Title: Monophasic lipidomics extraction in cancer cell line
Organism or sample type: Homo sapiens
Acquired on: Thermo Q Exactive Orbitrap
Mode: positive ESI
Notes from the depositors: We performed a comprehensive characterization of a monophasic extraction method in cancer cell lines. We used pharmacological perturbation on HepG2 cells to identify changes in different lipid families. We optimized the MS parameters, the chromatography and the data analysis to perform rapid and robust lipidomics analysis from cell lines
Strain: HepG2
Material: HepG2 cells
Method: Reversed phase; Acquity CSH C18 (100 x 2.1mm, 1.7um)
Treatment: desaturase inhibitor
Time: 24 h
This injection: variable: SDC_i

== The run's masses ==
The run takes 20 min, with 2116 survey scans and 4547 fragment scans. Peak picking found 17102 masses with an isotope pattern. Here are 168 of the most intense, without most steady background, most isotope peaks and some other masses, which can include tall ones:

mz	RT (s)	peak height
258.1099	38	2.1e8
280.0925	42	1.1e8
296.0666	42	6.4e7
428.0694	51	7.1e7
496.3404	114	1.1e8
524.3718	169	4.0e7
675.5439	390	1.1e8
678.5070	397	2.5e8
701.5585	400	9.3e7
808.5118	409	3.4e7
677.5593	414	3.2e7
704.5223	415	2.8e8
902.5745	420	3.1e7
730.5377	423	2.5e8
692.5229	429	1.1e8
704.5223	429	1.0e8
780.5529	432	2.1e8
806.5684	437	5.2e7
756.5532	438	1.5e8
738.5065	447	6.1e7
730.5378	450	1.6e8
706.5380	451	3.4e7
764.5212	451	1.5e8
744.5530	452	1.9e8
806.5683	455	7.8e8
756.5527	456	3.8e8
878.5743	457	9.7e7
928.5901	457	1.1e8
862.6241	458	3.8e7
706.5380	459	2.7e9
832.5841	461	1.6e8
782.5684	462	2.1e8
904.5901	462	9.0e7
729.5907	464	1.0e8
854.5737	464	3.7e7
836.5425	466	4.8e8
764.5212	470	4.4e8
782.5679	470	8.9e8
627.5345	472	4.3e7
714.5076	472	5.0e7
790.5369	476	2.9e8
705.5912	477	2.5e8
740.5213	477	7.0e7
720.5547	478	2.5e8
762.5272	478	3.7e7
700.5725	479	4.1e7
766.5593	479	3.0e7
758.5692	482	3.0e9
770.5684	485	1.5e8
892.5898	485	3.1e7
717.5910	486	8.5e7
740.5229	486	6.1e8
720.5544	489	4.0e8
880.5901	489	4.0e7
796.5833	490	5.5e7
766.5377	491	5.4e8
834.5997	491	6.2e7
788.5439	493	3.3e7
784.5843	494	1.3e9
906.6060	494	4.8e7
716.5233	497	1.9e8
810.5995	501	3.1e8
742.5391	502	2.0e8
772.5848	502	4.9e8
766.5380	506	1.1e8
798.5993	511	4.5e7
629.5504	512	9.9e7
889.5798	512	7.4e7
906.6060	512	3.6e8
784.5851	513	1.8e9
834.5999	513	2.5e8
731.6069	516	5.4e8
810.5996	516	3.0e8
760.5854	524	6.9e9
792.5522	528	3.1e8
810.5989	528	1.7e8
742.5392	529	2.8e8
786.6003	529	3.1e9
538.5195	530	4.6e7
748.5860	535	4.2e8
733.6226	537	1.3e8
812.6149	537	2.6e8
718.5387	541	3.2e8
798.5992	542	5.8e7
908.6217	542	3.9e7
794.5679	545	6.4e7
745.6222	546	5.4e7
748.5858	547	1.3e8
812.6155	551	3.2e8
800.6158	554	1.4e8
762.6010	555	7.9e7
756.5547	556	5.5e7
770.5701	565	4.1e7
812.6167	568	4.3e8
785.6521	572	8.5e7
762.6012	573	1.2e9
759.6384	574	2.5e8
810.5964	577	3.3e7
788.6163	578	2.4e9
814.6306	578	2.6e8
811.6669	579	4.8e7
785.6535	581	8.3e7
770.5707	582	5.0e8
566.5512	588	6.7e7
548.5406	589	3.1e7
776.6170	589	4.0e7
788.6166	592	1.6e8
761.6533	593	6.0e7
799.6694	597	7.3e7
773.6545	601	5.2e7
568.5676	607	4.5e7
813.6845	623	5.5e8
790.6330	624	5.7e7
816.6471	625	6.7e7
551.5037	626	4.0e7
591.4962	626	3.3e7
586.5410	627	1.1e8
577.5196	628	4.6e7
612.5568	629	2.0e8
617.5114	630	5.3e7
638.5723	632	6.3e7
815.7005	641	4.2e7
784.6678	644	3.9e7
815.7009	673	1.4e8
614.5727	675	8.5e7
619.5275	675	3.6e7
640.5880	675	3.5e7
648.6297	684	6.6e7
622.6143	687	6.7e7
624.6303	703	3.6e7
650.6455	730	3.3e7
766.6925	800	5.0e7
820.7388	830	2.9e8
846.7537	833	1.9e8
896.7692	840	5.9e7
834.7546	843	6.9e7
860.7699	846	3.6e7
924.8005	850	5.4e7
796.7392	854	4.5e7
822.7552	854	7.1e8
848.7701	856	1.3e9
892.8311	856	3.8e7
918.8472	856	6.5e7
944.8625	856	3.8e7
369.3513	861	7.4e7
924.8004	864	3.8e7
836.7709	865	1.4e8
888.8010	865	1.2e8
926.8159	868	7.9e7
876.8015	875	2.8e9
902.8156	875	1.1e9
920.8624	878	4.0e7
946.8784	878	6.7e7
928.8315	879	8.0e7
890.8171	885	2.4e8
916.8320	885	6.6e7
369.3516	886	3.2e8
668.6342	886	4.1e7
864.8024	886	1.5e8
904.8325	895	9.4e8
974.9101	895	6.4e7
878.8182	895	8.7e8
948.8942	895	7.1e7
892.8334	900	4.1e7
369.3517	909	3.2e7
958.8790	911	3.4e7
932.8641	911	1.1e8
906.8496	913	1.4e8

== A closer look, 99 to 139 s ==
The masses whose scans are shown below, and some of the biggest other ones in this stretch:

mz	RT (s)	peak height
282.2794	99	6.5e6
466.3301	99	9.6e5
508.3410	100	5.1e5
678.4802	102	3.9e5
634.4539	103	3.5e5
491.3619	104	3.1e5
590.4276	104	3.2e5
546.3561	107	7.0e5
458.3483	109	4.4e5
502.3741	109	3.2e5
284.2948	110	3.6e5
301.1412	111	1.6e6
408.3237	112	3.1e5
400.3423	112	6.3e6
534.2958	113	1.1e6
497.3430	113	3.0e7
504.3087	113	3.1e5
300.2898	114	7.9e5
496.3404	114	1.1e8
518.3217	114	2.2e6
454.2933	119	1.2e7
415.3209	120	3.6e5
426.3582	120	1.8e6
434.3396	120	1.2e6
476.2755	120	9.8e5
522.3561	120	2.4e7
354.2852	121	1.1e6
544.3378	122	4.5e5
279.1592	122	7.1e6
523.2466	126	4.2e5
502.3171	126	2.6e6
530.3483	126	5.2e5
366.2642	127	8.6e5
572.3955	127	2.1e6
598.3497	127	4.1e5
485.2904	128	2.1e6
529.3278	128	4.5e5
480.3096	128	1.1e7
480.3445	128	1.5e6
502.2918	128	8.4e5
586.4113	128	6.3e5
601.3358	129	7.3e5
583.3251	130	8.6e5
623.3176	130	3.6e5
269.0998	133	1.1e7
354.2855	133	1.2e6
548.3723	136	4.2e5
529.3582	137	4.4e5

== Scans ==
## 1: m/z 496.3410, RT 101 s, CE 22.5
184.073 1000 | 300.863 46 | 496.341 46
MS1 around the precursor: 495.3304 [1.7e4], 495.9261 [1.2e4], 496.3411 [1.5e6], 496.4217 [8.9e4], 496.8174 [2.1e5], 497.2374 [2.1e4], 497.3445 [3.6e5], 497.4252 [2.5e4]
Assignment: Ion formula C24H51NO7P+; adduct and structure open.
Peak assignments:
  496.341 C24H51NO7P+ (precursor)
  184.073 C5H15NO4P+

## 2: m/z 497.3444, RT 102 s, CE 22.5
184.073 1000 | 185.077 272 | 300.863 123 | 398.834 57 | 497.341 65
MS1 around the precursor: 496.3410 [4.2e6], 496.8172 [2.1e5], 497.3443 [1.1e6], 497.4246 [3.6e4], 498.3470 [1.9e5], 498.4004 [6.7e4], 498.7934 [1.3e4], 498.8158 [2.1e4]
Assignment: Ion formula C24H51NO7P+; adduct and structure open. Class: Glycerophospholipids. What was isolated is the M+1 isotope of that ion.

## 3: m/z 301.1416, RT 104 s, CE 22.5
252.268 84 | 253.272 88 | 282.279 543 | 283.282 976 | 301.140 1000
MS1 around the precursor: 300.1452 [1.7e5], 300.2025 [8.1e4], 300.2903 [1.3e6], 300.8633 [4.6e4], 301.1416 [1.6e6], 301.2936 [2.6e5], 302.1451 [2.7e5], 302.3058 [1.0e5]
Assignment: Ion formula C16H22NaO4+; adduct and structure open. Another ion of the same compound would help confirm this. Some main peaks are unassigned, so the spectrum may be mixed.

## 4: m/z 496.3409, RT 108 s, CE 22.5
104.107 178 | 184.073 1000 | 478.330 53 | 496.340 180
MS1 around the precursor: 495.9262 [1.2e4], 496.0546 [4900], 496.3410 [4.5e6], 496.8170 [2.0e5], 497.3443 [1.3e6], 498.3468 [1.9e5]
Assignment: lysophosphatidylcholine; LPC 16:0; C24H50NO7P; [M+H]+.
Peak assignments:
  496.340 C24H51NO7P+ (precursor)
  478.330 C24H49NO6P+ (H2O lost)
  184.073 C5H15NO4P+
  104.107 C5H14NO+

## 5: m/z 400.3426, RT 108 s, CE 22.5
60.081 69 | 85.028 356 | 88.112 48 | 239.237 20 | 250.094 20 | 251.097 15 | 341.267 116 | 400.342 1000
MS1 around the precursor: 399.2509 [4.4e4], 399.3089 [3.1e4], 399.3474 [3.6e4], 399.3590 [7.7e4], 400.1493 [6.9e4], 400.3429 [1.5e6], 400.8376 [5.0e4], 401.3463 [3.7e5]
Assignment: Ion formula C23H46NO4+; adduct and structure open.
Peak assignments:
  400.342 C23H46NO4+ (precursor)
  341.267 C20H37O4+ (C3H9N lost)
  239.237 C16H31O+
  88.112 C5H14N+
  85.028 C4H5O2+
  60.081 C3H10N+

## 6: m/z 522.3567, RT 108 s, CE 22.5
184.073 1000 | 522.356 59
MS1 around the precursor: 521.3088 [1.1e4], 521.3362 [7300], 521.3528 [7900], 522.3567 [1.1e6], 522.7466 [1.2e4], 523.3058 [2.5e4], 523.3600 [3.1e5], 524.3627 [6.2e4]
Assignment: Ion formula C26H53NO7P+; adduct and structure open. A better scan would help confirm this.
Peak assignments:
  522.356 C26H53NO7P+ (precursor)
  184.073 C5H15NO4P+

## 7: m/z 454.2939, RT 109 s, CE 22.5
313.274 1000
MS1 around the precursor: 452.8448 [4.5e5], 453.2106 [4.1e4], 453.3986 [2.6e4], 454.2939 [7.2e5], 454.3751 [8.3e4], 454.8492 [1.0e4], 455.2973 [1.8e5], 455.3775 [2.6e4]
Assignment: LPE 16:0, C21H44NO7P, [M+H]+; lysophosphatidylethanolamine by its class-specific fragments.
Peak assignments:
  313.274 C19H37O3+

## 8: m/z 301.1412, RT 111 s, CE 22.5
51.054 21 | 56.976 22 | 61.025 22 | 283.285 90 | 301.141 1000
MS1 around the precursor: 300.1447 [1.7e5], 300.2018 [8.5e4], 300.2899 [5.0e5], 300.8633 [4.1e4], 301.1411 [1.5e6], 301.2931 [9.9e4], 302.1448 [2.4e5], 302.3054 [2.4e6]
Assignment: Ion formula C16H22NaO4+; adduct and structure open. Another ion of the same compound would help confirm this.

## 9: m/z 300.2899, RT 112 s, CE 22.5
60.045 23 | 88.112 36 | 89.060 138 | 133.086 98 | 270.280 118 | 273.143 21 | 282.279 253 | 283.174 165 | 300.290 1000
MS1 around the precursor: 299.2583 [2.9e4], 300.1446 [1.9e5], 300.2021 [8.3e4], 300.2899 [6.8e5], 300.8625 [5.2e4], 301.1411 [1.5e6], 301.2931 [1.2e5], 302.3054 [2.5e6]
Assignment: Ion formula C18H38NO2+; adduct and structure open.
Peak assignments:
  300.290 C18H38NO2+ (precursor)
  282.279 C18H36NO+ (H2O lost)
  270.280 C17H36NO+ (CH2O lost)
  88.112 C5H14N+
  60.045 C2H6NO+

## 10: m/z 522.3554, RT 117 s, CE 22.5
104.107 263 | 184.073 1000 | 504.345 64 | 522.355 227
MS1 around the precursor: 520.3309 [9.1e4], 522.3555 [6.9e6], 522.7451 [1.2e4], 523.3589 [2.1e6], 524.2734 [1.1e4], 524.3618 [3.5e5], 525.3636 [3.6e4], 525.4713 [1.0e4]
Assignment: Fragments are those of a lysophosphatidylcholine. Mass fits LPC 18:1, C26H52NO7P, as [M+H]+.
Peak assignments:
  522.355 C26H53NO7P+ (precursor)
  504.345 C26H51NO6P+ (H2O lost)
  184.073 C5H15NO4P+
  104.107 C5H14NO+

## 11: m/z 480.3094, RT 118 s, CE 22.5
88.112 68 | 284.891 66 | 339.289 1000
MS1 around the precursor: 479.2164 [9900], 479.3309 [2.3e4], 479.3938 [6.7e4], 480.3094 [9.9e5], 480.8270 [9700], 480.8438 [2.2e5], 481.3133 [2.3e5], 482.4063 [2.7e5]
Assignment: [M+H]+ of LPE 18:1, C23H46NO7P (rule-based lipid annotation). Double-bond position and branching are not determined.
Peak assignments:
  339.289 C21H39O3+
  88.112 C5H14N+

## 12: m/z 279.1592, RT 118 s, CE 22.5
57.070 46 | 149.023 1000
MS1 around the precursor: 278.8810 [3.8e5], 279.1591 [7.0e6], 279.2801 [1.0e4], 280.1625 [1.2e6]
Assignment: Tentatively Dibutyl phthalate, CCCCOC(=O)c1ccccc1C(=O)OCCCC or a related isomer (C16H22O4, [M+H]+). Class: Benzene and substituted derivatives.
Possible structures for C16H22O4 [M+H]+ (probability):
  Dibutyl phthalate, CCCCOC(=O)c1ccccc1C(=O)OCCCC (0.36)
  Butyl isobutyl phthalate, CCCCOC(=O)c1ccccc1C(=O)OCC(C)C (0.07)
  Octyl hydrogen phthalate, CCCCCCCCOC(=O)c1ccccc1C(=O)O (0.05)
  not listed (0.52)
Peak assignments:
  149.023 C8H5O3+
  57.070 C4H9+

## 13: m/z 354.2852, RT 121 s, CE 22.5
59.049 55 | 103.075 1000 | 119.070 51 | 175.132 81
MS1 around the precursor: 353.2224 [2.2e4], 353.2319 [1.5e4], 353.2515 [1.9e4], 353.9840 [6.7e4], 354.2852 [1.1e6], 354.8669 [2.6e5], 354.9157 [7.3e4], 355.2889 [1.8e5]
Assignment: Ion C17H40NO6+, likely [M+NH4]+ of C17H36O6; structure open. Class: Organooxygen compounds.
Possible structures for C17H36O6 [M+NH4]+ (probability):
  CCCCOCCOCCOCOCCOCCOCCCC (0.28)
  not listed (0.72)
Peak assignments:
  175.132 C9H19O3+
  119.070 C5H11O3+
  103.075 C5H11O2+
  59.049 C3H7O+

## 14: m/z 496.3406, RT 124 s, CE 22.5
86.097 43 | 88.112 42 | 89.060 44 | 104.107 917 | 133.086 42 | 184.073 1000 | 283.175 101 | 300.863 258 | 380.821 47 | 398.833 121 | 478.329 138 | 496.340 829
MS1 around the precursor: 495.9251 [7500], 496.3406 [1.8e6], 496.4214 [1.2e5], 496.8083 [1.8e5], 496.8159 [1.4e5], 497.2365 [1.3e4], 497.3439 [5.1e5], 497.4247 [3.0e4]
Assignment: Level 3: LPC 16:0 | C24H50NO7P | [M+H]+.
Peak assignments:
  496.340 C24H51NO7P+ (precursor)
  478.329 C24H49NO6P+ (H2O lost)
  184.073 C5H15NO4P+
  104.107 C5H14NO+
  88.112 C5H14N+
  86.097 C5H12N+

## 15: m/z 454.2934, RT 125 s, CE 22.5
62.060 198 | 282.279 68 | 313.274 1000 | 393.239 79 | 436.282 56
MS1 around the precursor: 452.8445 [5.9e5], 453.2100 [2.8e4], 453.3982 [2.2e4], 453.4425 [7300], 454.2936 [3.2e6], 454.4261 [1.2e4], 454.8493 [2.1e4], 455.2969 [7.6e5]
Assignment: Fragments are those of a lysophosphatidylethanolamine. Mass fits LPE 16:0, C21H44NO7P, as [M+H]+.
Peak assignments:
  436.282 C21H43NO6P+ (H2O lost)
  393.239 C19H38O6P+ (C2H7NO lost)
  313.274 C19H37O3+
  282.279 C18H36NO+
  62.060 C2H8NO+

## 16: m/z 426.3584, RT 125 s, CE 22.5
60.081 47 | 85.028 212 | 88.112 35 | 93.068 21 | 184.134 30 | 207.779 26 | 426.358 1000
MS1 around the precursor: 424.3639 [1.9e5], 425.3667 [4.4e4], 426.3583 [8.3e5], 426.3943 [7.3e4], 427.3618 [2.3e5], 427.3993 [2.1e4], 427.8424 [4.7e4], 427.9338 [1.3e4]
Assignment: Ion formula C25H48NO4+; adduct and structure open.
Peak assignments:
  426.358 C25H48NO4+ (precursor)
  184.134 C10H18NO2+
  88.112 C5H14N+
  85.028 C4H5O2+
  60.081 C3H10N+

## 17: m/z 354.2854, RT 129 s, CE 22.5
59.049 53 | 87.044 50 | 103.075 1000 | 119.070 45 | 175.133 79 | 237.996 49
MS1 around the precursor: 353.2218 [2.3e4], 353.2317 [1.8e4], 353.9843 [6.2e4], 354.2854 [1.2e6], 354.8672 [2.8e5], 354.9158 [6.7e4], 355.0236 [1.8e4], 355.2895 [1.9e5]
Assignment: Ion C17H40NO6+, likely [M+NH4]+ of C17H36O6; structure open.
Possible structures for C17H36O6 [M+NH4]+ (probability):
  CCCCOCCOCCOCOCCOCCOCCCC (0.28)
  not listed (0.72)
Peak assignments:
  175.133 C9H19O3+
  119.070 C5H11O3+
  103.075 C5H11O2+
  87.044 C4H7O2+
  59.049 C3H7O+

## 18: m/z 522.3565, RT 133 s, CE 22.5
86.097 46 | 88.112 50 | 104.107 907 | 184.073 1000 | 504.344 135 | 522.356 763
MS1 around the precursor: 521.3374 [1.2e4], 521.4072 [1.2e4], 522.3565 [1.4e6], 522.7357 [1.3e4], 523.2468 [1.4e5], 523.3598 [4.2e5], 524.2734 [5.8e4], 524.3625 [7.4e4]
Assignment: Fragments are those of a lysophosphatidylcholine. Mass fits LPC 18:1, C26H52NO7P, as [M+H]+.
Peak assignments:
  522.356 C26H53NO7P+ (precursor)
  504.344 C26H51NO6P+ (H2O lost)
  184.073 C5H15NO4P+
  104.107 C5H14NO+
  88.112 C5H14N+
  86.097 C5H12N+

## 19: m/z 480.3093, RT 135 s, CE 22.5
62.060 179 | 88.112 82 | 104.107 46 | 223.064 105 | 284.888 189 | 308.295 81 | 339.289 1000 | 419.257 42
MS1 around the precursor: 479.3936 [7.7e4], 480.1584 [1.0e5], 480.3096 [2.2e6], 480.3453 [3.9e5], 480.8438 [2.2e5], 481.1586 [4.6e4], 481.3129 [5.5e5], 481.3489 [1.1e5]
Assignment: Fragments are those of a lysophosphatidylethanolamine. Mass fits LPE 18:1, C23H46NO7P, as [M+H]+.
Peak assignments:
  419.257 C21H40O6P+ (C2H7NO lost)
  339.289 C21H39O3+
  308.295 C20H38NO+
  88.112 C5H14N+
  62.060 C2H8NO+

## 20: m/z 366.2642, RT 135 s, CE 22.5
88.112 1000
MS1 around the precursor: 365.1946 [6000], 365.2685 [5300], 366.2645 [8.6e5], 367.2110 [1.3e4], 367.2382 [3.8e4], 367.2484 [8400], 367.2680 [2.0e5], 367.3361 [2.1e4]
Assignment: Ion formula C21H36NO4+; adduct and structure open.
Possible structures for C21H32O4 [M+NH4]+ (probability):
  CC(=O)C1(O)CCC2C3CCC4CC(O)CCC4(C)C3C(=O)CC21C (0.11)
  not listed (0.89)
Peak assignments:
  88.112 C5H14N+

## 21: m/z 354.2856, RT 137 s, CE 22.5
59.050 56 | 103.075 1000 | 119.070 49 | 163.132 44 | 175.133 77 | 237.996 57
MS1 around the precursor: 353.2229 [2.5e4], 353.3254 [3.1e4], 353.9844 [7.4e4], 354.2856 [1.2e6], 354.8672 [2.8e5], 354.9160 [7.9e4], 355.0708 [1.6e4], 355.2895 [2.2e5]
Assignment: Ion C17H40NO6+, likely [M+NH4]+ of C17H36O6; structure open.
Possible structures for C17H36O6 [M+NH4]+ (probability):
  CCCCOCCOCCOCOCCOCCOCCCC (0.28)
  not listed (0.72)
Peak assignments:
  175.133 C9H19O3+
  163.132 C8H19O3+
  119.070 C5H11O3+
  103.075 C5H11O2+
  59.050 C3H7O+

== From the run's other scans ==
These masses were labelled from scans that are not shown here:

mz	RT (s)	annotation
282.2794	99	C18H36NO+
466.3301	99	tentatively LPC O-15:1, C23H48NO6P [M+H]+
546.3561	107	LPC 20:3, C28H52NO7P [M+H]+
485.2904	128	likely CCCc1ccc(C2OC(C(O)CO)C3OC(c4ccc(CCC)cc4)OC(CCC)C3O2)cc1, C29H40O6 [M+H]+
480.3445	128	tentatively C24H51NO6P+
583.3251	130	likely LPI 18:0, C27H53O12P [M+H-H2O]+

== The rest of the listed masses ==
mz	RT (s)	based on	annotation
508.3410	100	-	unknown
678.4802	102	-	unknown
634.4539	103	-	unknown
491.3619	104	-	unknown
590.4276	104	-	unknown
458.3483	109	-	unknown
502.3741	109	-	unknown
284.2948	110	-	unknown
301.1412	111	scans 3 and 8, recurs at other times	probably C16H22NaO4+ (the spectrum may be mixed) (perhaps background, or a peak's tail)
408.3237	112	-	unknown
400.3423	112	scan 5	C23H46NO4+
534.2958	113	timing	probably [M+K]+ of the molecule that gives 496.3404 (LPC 16:0)
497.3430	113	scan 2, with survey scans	probably an isotope peak of 496.3404
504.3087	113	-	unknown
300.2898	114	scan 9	C18H38NO2+
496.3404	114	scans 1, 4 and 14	LPC 16:0, C24H50NO7P [M+H]+
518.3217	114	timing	probably [M+Na]+ of the molecule that gives 496.3404 (LPC 16:0)
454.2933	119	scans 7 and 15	LPE 16:0, C21H44NO7P [M+H]+
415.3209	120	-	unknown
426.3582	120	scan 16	C25H48NO4+
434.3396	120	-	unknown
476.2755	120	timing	probably [M+Na]+ of the molecule that gives 454.2933 (LPE 16:0)
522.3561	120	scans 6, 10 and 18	LPC 18:1, C26H52NO7P [M+H]+
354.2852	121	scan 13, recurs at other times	probably C17H36O6 [M+NH4]+ (perhaps background, or a peak's tail)
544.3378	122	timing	probably [M+Na]+ of the molecule that gives 522.3561 (LPC 18:1)
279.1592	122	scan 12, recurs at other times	tentatively Dibutyl phthalate or an isomer, C16H22O4 [M+H]+, usually a lab contaminant (perhaps background, or a peak's tail)
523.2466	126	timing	probably [M+K]+ of the molecule that gives 485.2904 (C29H40O6)
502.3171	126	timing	probably [M+NH4]+ of the molecule that gives 485.2904 (C29H40O6)
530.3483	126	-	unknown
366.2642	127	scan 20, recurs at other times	C21H36NO4+ (perhaps background, or a peak's tail)
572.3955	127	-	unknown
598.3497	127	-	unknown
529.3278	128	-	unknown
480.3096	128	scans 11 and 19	LPE 18:1, C23H46NO7P [M+H]+
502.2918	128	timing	probably [M+Na]+ of the molecule that gives 480.3096 (LPE 18:1)
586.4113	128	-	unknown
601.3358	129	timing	probably [M+H]+ of the molecule that gives 583.3251 (likely LPI 18:0)
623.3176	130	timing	probably [M+Na]+ of the molecule that gives 583.3251 (likely LPI 18:0)
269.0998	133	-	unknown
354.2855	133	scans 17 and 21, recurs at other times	probably C17H36O6 [M+NH4]+ (perhaps background, or a peak's tail)
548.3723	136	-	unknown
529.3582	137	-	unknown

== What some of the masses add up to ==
- At 114 s, 3 masses probably come from one molecule, LPC 16:0 (C24H50NO7P): 496.3404 [M+H]+, 518.3217 [M+Na]+ and 534.2958 [M+K]+.
- At 119 s, 2 masses probably come from one molecule, LPE 16:0 (C21H44NO7P): 454.2933 [M+H]+ and 476.2755 [M+Na]+.
- At 120 s, 2 masses probably come from one molecule, LPC 18:1 (C26H52NO7P): 522.3561 [M+H]+ and 544.3378 [M+Na]+.
- At 128 s, 3 masses probably come from one molecule, likely CCCc1ccc(C2OC(C(O)CO)C3OC(c4ccc(CCC)cc4)OC(CCC)C3O2)cc1 (C29H40O6): 485.2904 [M+H]+, 502.3171 [M+NH4]+ and 523.2466 [M+K]+.
- At 128 s, 2 masses probably come from one molecule, LPE 18:1 (C23H46NO7P): 480.3096 [M+H]+ and 502.2918 [M+Na]+.
- At 130 s, 3 masses probably come from one molecule, likely LPI 18:0 (C27H53O12P): 583.3251 [M+H-H2O]+, 601.3358 [M+H]+ and 623.3176 [M+Na]+.